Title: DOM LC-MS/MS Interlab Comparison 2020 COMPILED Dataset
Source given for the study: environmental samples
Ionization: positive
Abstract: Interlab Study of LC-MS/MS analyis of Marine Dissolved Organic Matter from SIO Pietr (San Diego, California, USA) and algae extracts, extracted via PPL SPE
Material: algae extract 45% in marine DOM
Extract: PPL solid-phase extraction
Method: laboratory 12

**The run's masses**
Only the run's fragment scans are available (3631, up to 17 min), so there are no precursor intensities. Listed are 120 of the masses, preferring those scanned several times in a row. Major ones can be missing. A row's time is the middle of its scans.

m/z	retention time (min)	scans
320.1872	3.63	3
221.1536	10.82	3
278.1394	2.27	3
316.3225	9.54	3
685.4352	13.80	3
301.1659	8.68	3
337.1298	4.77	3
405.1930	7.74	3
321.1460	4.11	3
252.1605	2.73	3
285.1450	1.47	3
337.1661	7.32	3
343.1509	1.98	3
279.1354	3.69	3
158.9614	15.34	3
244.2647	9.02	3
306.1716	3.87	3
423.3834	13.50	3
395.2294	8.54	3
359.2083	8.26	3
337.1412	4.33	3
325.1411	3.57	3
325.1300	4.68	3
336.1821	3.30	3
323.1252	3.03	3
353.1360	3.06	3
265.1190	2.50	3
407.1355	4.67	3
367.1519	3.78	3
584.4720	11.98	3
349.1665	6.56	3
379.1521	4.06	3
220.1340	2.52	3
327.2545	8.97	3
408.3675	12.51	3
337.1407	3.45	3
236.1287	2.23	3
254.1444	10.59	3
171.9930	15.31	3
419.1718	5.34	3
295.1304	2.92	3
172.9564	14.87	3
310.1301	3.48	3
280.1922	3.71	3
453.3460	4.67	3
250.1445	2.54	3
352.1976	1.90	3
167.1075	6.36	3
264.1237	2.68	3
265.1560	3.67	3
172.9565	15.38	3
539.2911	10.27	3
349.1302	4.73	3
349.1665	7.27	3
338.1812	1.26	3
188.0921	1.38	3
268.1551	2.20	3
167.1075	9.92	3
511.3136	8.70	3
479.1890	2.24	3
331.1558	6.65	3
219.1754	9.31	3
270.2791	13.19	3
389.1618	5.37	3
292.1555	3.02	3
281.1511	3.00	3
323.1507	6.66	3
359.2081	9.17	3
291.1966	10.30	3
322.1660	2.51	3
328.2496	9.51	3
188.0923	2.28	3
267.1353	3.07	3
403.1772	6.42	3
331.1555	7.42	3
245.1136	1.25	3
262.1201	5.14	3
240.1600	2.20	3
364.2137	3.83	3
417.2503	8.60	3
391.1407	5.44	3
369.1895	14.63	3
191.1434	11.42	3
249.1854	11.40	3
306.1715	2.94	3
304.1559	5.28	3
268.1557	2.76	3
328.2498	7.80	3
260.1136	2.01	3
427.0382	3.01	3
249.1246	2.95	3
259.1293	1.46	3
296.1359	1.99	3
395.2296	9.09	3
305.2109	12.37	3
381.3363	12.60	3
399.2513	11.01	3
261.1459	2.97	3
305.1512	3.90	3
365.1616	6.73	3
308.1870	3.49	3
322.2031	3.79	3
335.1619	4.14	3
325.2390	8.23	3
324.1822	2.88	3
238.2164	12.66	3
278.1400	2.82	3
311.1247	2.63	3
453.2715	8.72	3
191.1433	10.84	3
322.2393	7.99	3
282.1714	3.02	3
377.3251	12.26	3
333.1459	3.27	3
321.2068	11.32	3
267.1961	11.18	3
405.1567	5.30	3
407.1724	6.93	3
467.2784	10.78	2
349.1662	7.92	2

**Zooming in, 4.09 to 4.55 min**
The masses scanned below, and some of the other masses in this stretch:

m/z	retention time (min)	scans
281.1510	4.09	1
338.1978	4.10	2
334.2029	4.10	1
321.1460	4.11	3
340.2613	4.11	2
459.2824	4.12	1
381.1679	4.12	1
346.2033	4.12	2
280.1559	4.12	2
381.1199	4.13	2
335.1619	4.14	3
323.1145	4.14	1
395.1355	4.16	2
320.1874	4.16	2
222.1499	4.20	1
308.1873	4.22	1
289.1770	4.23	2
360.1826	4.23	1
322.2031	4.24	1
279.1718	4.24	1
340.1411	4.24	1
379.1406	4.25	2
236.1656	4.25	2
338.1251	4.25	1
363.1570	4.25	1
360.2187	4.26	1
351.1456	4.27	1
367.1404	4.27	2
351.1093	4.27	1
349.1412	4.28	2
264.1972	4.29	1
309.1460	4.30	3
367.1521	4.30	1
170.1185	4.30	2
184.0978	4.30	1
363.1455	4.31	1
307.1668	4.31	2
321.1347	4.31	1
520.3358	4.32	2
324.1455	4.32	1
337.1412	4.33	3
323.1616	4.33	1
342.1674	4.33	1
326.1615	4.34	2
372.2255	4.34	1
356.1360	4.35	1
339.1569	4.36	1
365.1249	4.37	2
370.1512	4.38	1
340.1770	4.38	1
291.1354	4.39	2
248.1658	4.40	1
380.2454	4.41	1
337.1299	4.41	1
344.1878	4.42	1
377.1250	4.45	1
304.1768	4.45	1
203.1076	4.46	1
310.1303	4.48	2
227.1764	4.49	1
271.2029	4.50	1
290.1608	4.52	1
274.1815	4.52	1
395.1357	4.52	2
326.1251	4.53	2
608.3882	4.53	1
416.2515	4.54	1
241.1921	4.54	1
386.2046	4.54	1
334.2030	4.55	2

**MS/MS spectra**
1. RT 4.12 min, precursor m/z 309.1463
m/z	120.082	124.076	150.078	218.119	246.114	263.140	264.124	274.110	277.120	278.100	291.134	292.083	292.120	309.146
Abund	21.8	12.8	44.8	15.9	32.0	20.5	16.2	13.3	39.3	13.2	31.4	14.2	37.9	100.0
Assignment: Ion formula C15H21N2O5+; adduct and structure open. This scan alone may not settle the call.
Annotated peaks:
- 120.082 = C8H10N+ loss of C7H11NO5
- 124.076 = C7H10NO+ loss of C8H11NO4
- 218.119 = C13H16NO2+ loss of C2H5NO3
- 246.114 = C14H16NO3+ loss of CH5NO2
- 263.140 = C14H19N2O3+ loss of CH2O2
- 264.124 = C14H18NO4+ loss of CH3NO
- 274.110 = C15H16NO4+ loss of H2O + NH3
- 277.120 = C14H17N2O4+ loss of CH4O
- 291.134 = C15H19N2O4+ loss of H2O
- 292.120 = C15H18NO5+ loss of NH3
- 309.146 = precursor

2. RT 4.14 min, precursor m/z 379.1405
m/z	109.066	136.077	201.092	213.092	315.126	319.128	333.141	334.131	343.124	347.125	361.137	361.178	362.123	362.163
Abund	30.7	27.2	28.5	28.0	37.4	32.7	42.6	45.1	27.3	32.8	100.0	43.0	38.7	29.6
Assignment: Mass differences fit CH2O2 + H2O to 315.126. By mass alone: 109.066 C7H9O+.

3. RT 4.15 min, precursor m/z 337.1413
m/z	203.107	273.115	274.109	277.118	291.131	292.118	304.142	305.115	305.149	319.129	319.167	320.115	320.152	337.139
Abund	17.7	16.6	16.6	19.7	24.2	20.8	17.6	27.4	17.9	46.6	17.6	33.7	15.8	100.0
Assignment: Ion formula C16H21N2O6+; adduct and structure open. This scan alone may not settle the call.
Annotated peaks:
- 203.107 = C13H15O2+ loss of C3H6N2O4
- 274.109 = C15H16NO4+ loss of CH5NO2
- 305.115 = C15H17N2O5+ loss of CH4O
- 319.129 = C16H19N2O5+ loss of H2O
- 320.115 = C16H18NO6+ loss of NH3
- 337.139 = precursor

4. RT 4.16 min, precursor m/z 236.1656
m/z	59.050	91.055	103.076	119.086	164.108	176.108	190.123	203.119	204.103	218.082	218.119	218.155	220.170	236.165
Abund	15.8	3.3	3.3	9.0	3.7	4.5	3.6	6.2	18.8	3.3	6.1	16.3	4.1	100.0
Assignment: Ion formula C14H22NO2+; adduct and structure open.
Annotated peaks:
- 59.050 = C3H7O+ loss of C11H15NO
- 91.055 = C7H7+ loss of C7H15NO2
- 103.076 = C5H11O2+ loss of C9H11N
- 119.086 = C9H11+ loss of C5H11NO2
- 164.108 = C10H14NO+ loss of C4H8O
- 176.108 = C11H14NO+ loss of C3H8O
- 190.123 = C12H16NO+ loss of C2H6O
- 218.155 = C14H20NO+ loss of H2O
- 236.165 = precursor

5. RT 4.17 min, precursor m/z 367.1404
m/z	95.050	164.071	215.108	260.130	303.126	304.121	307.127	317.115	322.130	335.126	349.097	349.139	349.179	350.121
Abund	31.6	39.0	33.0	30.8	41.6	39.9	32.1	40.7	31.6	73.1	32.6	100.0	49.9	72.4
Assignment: Mass differences fit CH2O2 + H2O to 303.126. By mass alone: 95.050 C6H7O+.

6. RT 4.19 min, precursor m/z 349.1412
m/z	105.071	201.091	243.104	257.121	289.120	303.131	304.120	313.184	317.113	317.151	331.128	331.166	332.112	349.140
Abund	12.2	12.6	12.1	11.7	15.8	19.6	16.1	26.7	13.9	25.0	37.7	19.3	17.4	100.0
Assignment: Tentative composition C17H21N2O6+.
Annotated peaks:
- 105.071 = C8H9+
- 201.091 = C13H13O2+ loss of C4H8N2O4
- 243.104 = C15H15O3+ loss of C2H6N2O3
- 289.120 = C15H17N2O4+ loss of C2H4O2
- 304.120 = C16H18NO5+ loss of CH3NO
- 317.113 = C16H17N2O5+ loss of CH4O
- 349.140 = precursor

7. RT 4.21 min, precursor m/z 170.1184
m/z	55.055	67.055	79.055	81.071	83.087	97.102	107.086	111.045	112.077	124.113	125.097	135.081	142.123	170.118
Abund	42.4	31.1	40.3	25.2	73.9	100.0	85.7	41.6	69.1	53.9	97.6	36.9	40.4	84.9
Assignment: Ion formula C9H16NO2+; adduct and structure open.
Annotated peaks:
- 55.055 = C4H7+ loss of C5H9NO2
- 67.055 = C5H7+ loss of C4H9NO2
- 79.055 = C6H7+ loss of C3H9NO2
- 81.071 = C6H9+ loss of C3H7NO2
- 83.087 = C6H11+ loss of C3H5NO2
- 97.102 = C7H13+ loss of C2H3NO2
- 107.086 = C8H11+ loss of CH5NO2
- 111.045 = C6H7O2+ loss of C3H9N
- 112.077 = C6H10NO+ loss of C3H6O
- 124.113 = C8H14N+ loss of CH2O2
- 125.097 = C8H13O+ loss of CH3NO
- 142.123 = C8H16NO+ loss of CO
- 170.118 = precursor

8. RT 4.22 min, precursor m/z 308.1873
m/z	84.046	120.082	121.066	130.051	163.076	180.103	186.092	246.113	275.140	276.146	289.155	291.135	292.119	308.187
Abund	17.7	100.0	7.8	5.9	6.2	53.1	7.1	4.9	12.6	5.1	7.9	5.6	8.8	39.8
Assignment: C17H26NO4+; most likely C17H25NO4 as [M+H]+. No structure assigned.
Annotated peaks:
- 84.046 = C4H6NO+
- 120.082 = C8H10N+ loss of C9H16O4
- 121.066 = C8H9O+ loss of C9H17NO3
- 130.051 = C5H8NO3+ loss of C12H18O
- 163.076 = C10H11O2+ loss of C7H15NO2
- 180.103 = C10H14NO2+ loss of C7H12O2
- 246.113 = C14H16NO3+
- 308.187 = precursor

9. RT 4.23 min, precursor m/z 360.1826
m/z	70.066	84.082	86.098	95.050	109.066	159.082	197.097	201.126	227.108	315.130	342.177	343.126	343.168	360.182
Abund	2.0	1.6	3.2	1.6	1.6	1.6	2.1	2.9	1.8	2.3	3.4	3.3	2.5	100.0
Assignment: Tentative composition C20H26NO5+. This scan alone may not settle the call.
Annotated peaks:
- 70.066 = C4H8N+
- 84.082 = C5H10N+
- 86.098 = C5H12N+
- 95.050 = C6H7O+
- 109.066 = C7H9O+
- 159.082 = C11H11O+
- 197.097 = C14H13O+ loss of C6H13NO4
- 227.108 = C15H15O2+ loss of C5H11NO3
- 360.182 = precursor

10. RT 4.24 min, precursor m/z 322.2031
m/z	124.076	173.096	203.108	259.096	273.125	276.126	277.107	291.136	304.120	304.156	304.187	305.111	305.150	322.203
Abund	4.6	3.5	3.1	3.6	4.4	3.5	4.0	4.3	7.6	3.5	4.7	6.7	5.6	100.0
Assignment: Tentative composition C18H28NO4+.

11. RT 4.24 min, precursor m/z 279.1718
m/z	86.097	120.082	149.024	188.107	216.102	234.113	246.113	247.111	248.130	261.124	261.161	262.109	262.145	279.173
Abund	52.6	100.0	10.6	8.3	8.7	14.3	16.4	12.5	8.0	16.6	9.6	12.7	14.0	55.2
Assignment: C15H23N2O3+; most likely C15H22N2O3 as [M+H]+. No structure assigned. Class: Carboxylic acids and derivatives.
Annotated peaks:
- 86.097 = C5H12N+ loss of C10H11NO3
- 120.082 = C8H10N+ loss of C7H13NO3
- 149.024 = C8H5O3+ loss of C7H18N2
- 188.107 = C12H14NO+ loss of C3H9NO2
- 216.102 = C13H14NO2+
- 234.113 = C13H16NO3+ loss of C2H7N
- 248.130 = C14H18NO3+ loss of CH5N
- 261.161 = C15H21N2O2+ loss of H2O
- 262.145 = C15H20NO3+ loss of NH3
- 279.173 = precursor

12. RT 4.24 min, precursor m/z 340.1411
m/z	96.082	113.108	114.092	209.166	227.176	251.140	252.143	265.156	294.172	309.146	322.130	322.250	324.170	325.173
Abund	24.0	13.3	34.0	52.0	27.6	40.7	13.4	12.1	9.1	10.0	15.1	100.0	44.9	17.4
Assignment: Tentative composition C16H22NO7+. This scan alone may not settle the call.

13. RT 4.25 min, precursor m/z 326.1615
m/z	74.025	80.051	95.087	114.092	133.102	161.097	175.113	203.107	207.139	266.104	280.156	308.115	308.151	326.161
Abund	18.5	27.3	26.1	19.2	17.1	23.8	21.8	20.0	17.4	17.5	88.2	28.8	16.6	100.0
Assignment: C16H24NO6+; most likely C16H23NO6 as [M+H]+. No structure assigned. Class: Carboxylic acids and derivatives.
Possible structures for C16H23NO6 [M+H]+ (probability):
- 9% COC(=O)CC1C(C(C)=CC=CC(C)C(=O)O)CNC1C(=O)O (in silico)
- 6% CC(=CC=CC(C)(C)C(=O)O)C1CNC(C(=O)O)C1CC(=O)O
- 3% COC(=O)C(C)C=CC=C(C)C1CNC(C(=O)O)C1CC(=O)O (in silico)
- 82% not listed
Annotated peaks:
- 74.025 = C2H4NO2+
- 80.051 = C5H6N+
- 95.087 = C7H11+
- 114.092 = C6H12NO+
- 161.097 = C11H13O+ loss of C5H11NO5
- 175.113 = C12H15O+ loss of C4H9NO5
- 203.107 = C13H15O2+ loss of C3H9NO4
- 207.139 = C13H19O2+ loss of C3H5NO4
- 266.104 = C13H16NO5+ loss of C3H8O
- 280.156 = C15H22NO4+ loss of CH2O2
- 308.151 = C16H22NO5+ loss of H2O
- 326.161 = precursor

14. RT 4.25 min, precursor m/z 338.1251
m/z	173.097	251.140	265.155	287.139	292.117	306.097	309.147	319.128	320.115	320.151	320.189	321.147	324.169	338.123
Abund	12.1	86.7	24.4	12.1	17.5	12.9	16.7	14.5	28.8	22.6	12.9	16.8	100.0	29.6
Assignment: Tentative composition C16H20NO7+. This scan alone may not settle the call.

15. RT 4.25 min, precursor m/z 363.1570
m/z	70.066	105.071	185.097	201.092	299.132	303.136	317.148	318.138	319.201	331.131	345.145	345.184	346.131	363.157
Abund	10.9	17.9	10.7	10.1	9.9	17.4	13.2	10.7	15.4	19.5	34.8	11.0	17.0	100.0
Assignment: Tentative composition C18H23N2O6+.
Annotated peaks:
- 70.066 = C4H8N+
- 105.071 = C8H9+
- 185.097 = C13H13O+ loss of C5H10N2O5
- 201.092 = C13H13O2+ loss of C5H10N2O4
- 303.136 = C16H19N2O4+ loss of C2H4O2
- 331.131 = C17H19N2O5+ loss of CH4O
- 345.145 = C18H21N2O5+ loss of H2O
- 346.131 = C18H20NO6+ loss of NH3
- 363.157 = precursor

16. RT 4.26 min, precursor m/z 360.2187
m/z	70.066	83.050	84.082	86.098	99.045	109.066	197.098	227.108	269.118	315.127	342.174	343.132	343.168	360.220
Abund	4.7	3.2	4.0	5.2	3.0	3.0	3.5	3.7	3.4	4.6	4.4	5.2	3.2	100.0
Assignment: Tentative composition C21H30NO4+.
Annotated peaks:
- 70.066 = C4H8N+
- 83.050 = C5H7O+
- 84.082 = C5H10N+
- 86.098 = C5H12N+
- 99.045 = C5H7O2+
- 109.066 = C7H9O+
- 197.098 = C14H13O+ loss of C7H17NO3
- 227.108 = C15H15O2+ loss of C6H15NO2
- 360.220 = precursor

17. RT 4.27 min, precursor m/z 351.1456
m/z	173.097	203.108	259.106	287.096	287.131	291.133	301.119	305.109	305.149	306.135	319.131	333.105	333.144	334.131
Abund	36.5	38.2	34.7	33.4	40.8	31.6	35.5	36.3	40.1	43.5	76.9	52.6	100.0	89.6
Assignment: Ion formula C18H23O7+; adduct and structure open. This scan alone may not settle the call.

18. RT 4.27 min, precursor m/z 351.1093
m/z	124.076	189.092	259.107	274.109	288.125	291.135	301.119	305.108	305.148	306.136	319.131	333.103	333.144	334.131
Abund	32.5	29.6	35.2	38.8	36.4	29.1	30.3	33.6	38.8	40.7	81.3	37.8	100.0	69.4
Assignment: Unknown.

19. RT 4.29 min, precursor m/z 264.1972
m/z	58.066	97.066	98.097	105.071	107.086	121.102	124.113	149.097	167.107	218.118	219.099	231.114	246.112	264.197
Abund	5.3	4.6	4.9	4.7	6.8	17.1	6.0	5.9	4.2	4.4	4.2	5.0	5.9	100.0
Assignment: Ion formula C16H26NO2+; adduct and structure open.
Annotated peaks:
- 58.066 = C3H8N+
- 97.066 = C6H9O+ loss of C10H17NO
- 98.097 = C6H12N+ loss of C10H14O2
- 105.071 = C8H9+ loss of C8H17NO2
- 107.086 = C8H11+ loss of C8H15NO2
- 124.113 = C8H14N+ loss of C8H12O2
- 149.097 = C10H13O+ loss of C6H13NO
- 167.107 = C10H15O2+ loss of C6H11N
- 264.197 = precursor

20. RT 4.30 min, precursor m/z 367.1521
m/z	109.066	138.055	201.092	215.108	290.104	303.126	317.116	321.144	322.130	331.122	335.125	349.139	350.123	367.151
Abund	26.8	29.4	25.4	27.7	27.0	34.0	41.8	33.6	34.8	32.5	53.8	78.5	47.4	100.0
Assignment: C17H23N2O7+; most likely C17H22N2O7 as [M+H]+. No structure assigned. This scan alone may not settle the call.
Annotated peaks:
- 109.066 = C7H9O+
- 138.055 = C7H8NO2+
- 201.092 = C13H13O2+ loss of C4H10N2O5
- 215.108 = C14H15O2+ loss of C3H8N2O5
- 290.104 = C15H16NO5+ loss of C2H7NO2
- 317.116 = C16H17N2O5+
- 322.130 = C16H20NO6+ loss of CH3NO
- 335.125 = C16H19N2O6+ loss of CH4O
- 367.151 = precursor

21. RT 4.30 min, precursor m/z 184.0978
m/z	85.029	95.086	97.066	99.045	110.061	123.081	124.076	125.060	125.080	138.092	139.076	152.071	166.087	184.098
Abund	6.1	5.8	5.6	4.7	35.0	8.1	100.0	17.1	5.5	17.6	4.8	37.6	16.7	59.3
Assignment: C9H14NO3+; most likely C9H13NO3 as [M+H]+. No structure assigned.
Annotated peaks:
- 85.029 = C4H5O2+ loss of C5H9NO
- 95.086 = C7H11+ loss of C2H3NO3
- 97.066 = C6H9O+ loss of C3H5NO2
- 99.045 = C5H7O2+ loss of C4H7NO
- 110.061 = C6H8NO+ loss of C3H6O2
- 124.076 = C7H10NO+ loss of C2H4O2
- 125.060 = C7H9O2+ loss of C2H5NO
- 138.092 = C8H12NO+ loss of CH2O2
- 139.076 = C8H11O2+ loss of CH3NO
- 152.071 = C8H10NO2+ loss of CH4O
- 166.087 = C9H12NO2+ loss of H2O
- 184.098 = precursor

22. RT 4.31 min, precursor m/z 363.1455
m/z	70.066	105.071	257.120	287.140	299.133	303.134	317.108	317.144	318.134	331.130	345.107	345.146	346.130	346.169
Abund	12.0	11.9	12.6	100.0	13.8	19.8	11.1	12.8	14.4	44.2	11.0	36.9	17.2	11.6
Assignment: By mass alone: 105.071 C8H9+, 70.066 C4H8N+.

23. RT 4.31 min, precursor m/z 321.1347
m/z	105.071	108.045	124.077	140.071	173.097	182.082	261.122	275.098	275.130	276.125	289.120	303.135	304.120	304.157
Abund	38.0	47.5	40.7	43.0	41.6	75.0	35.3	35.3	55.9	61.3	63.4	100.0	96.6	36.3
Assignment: C17H21O6+; most likely C17H20O6 as [M+H]+. No structure assigned.

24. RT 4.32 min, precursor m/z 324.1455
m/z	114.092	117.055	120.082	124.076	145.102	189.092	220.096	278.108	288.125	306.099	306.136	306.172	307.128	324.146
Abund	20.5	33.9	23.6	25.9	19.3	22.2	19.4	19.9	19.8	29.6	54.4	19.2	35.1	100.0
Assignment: Ion formula C16H22NO6+; adduct and structure open.
Annotated peaks:
- 114.092 = C6H12NO+
- 117.055 = C5H9O3+
- 120.082 = C8H10N+
- 124.076 = C7H10NO+
- 145.102 = C11H13+ loss of C5H9NO6
- 189.092 = C12H13O2+ loss of C4H9NO4
- 288.125 = C16H18NO4+ loss of 2 H2O
- 306.136 = C16H20NO5+ loss of H2O
- 324.146 = precursor

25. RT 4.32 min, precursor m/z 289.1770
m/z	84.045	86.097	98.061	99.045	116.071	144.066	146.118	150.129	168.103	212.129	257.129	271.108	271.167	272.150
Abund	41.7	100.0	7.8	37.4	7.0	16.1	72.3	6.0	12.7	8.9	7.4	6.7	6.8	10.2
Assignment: C13H25N2O5+; most likely C13H24N2O5 as [M+H]+. No structure assigned. Class: Carboxylic acids and derivatives.
Annotated peaks:
- 84.045 = C4H6NO+
- 86.097 = C5H12N+
- 98.061 = C5H8NO+ loss of C8H17NO4
- 99.045 = C5H7O2+ loss of C8H18N2O3
- 116.071 = C5H10NO2+ loss of C8H15NO3
- 144.066 = C6H10NO3+ loss of C7H15NO2
- 146.118 = C7H16NO2+ loss of C6H9NO3
- 150.129 = C10H16N+ loss of C3H9NO5
- 168.103 = C9H14NO2+ loss of C4H11NO3
- 212.129 = C11H18NO3+ loss of C2H7NO2
- 271.167 = C13H23N2O4+ loss of H2O
- 272.150 = C13H22NO5+ loss of NH3

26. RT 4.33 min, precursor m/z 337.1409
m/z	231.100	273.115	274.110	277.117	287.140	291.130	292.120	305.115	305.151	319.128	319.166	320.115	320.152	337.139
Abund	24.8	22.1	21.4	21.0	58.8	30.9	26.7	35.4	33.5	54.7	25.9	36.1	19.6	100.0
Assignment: Tentative composition C16H21N2O6+.
Annotated peaks:
- 231.100 = C9H15N2O5+ loss of C7H6O
- 274.110 = C15H16NO4+ loss of CH5NO2
- 292.120 = C15H18NO5+ loss of CH3NO
- 305.115 = C15H17N2O5+ loss of CH4O
- 320.115 = C16H18NO6+ loss of NH3
- 337.139 = precursor

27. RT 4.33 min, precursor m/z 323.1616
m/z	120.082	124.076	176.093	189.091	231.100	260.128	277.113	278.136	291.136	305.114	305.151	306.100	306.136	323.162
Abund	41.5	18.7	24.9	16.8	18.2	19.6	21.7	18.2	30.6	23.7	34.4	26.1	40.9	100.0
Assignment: C16H23N2O5+; most likely C16H22N2O5 as [M+H]+. No structure assigned.
Annotated peaks:
- 120.082 = C8H10N+
- 124.076 = C7H10NO+ loss of C9H13NO4
- 176.093 = C7H14NO4+ loss of C9H9NO
- 231.100 = C9H15N2O5+ loss of C7H8
- 260.128 = C15H18NO3+ loss of CH5NO2
- 291.136 = C15H19N2O4+ loss of CH4O
- 305.151 = C16H21N2O4+ loss of H2O
- 306.136 = C16H20NO5+ loss of NH3
- 323.162 = precursor

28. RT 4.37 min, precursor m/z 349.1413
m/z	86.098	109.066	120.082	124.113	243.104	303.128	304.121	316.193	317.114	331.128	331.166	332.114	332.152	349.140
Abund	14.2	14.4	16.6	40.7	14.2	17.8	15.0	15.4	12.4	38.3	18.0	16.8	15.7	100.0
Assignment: Mass differences fit NH3 to 332.114, CH3NO to 304.121. By mass alone: 124.113 C8H14N+, 120.082 C8H10N+, 109.066 C7H9O+, 86.098 C5H12N+.

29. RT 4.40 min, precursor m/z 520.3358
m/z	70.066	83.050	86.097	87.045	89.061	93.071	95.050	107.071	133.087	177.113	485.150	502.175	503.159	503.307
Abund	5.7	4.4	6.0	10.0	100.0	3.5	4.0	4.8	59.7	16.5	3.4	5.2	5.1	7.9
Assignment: Ion formula C22H50NO12+; adduct and structure open. Class: Organooxygen compounds.
Annotated peaks:
- 83.050 = C5H7O+
- 87.045 = C4H7O2+
- 89.061 = C4H9O2+
- 95.050 = C6H7O+
- 107.071 = C4H11O3+
- 177.113 = C8H17O4+
- 503.307 = C22H47O12+ loss of NH3

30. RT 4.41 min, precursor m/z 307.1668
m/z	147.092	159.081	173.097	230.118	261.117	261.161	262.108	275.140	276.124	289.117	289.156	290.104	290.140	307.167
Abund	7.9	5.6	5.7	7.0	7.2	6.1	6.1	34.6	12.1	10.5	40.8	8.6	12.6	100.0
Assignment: Ion formula C16H23N2O4+; adduct and structure open.
Annotated peaks:
- 147.092 = C9H11N2+ loss of C7H12O4
- 159.081 = C11H11O+ loss of C5H12N2O3
- 173.097 = C12H13O+ loss of C4H10N2O3
- 230.118 = C14H16NO2+ loss of C2H7NO2
- 261.161 = C15H21N2O2+ loss of CH2O2
- 262.108 = C14H16NO4+ loss of C2H7N
- 275.140 = C15H19N2O3+ loss of CH4O
- 276.124 = C15H18NO4+ loss of CH5N
- 289.156 = C16H21N2O3+ loss of H2O
- 290.140 = C16H20NO4+ loss of NH3
- 307.167 = precursor

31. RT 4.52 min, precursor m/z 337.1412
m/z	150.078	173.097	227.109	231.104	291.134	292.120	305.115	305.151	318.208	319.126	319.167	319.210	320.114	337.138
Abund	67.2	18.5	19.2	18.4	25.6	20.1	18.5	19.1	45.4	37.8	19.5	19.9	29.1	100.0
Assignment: Ion formula C16H21N2O6+; adduct and structure open. This scan alone may not settle the call.
Annotated peaks:
- 173.097 = C12H13O+ loss of C4H8N2O5
- 227.109 = C15H15O2+ loss of CH6N2O4
- 231.104 = C14H15O3+ loss of C2H6N2O3
- 291.134 = C15H19N2O4+ loss of CH2O2
- 292.120 = C15H18NO5+ loss of CH3NO
- 305.115 = C15H17N2O5+ loss of CH4O
- 320.114 = C16H18NO6+ loss of NH3
- 337.138 = precursor

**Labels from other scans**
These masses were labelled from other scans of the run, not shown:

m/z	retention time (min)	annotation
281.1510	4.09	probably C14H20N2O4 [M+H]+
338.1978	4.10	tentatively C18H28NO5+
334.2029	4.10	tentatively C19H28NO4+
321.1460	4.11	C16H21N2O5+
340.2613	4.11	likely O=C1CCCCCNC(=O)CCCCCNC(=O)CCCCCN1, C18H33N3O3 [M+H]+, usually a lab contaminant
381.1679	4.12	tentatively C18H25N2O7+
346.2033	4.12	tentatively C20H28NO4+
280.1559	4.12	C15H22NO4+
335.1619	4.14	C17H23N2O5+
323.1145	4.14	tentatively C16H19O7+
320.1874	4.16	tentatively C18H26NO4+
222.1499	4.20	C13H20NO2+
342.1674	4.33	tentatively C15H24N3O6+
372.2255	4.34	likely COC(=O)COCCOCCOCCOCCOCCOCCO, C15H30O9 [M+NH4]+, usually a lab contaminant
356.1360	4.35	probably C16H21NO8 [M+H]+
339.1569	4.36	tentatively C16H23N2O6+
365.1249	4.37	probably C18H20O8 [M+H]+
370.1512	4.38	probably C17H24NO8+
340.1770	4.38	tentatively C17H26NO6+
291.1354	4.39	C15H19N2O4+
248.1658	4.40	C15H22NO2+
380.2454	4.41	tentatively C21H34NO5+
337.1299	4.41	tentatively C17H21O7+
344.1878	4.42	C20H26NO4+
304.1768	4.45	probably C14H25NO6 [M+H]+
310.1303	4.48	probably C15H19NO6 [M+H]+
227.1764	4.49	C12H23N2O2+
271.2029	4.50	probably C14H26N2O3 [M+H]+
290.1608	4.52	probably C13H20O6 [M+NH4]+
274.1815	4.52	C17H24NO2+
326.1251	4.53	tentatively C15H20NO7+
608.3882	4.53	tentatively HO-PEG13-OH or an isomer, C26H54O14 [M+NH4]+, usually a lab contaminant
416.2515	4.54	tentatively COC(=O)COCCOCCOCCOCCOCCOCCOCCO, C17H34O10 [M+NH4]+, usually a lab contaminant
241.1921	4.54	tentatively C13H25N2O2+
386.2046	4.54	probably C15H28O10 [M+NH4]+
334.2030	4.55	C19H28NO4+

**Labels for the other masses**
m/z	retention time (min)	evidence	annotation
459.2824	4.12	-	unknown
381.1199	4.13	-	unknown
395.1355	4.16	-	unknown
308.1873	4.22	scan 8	probably C17H25NO4 [M+H]+
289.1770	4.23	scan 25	probably C13H24N2O5 [M+H]+
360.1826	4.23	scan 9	tentatively C20H26NO5+
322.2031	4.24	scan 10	tentatively C18H28NO4+
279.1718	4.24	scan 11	probably C15H22N2O3 [M+H]+
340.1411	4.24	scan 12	tentatively C16H22NO7+
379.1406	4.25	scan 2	unknown
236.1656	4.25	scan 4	C14H22NO2+
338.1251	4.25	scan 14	tentatively C16H20NO7+
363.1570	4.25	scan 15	tentatively C18H23N2O6+
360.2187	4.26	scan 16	tentatively C21H30NO4+
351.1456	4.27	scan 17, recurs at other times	probably C18H23O7+ (perhaps background, or a peak's tail)
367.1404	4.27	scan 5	unknown
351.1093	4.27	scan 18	unknown
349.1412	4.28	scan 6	tentatively C17H21N2O6+
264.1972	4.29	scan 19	C16H26NO2+
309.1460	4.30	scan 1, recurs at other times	probably C15H21N2O5+ (perhaps background, or a peak's tail)
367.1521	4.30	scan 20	probably C17H22N2O7 [M+H]+
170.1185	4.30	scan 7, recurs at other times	C9H16NO2+ (perhaps background, or a peak's tail)
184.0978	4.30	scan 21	probably C9H13NO3 [M+H]+
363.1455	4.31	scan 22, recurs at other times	unknown (perhaps background, or a peak's tail)
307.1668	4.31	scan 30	C16H23N2O4+
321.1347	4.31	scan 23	probably C17H20O6 [M+H]+
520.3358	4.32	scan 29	C22H50NO12+, in a PEG-type series, so probably a contaminant
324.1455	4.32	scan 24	C16H22NO6+
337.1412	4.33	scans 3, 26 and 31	probably C16H21N2O6+
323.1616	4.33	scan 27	probably C16H22N2O5 [M+H]+
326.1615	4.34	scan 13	probably C16H23NO6 [M+H]+
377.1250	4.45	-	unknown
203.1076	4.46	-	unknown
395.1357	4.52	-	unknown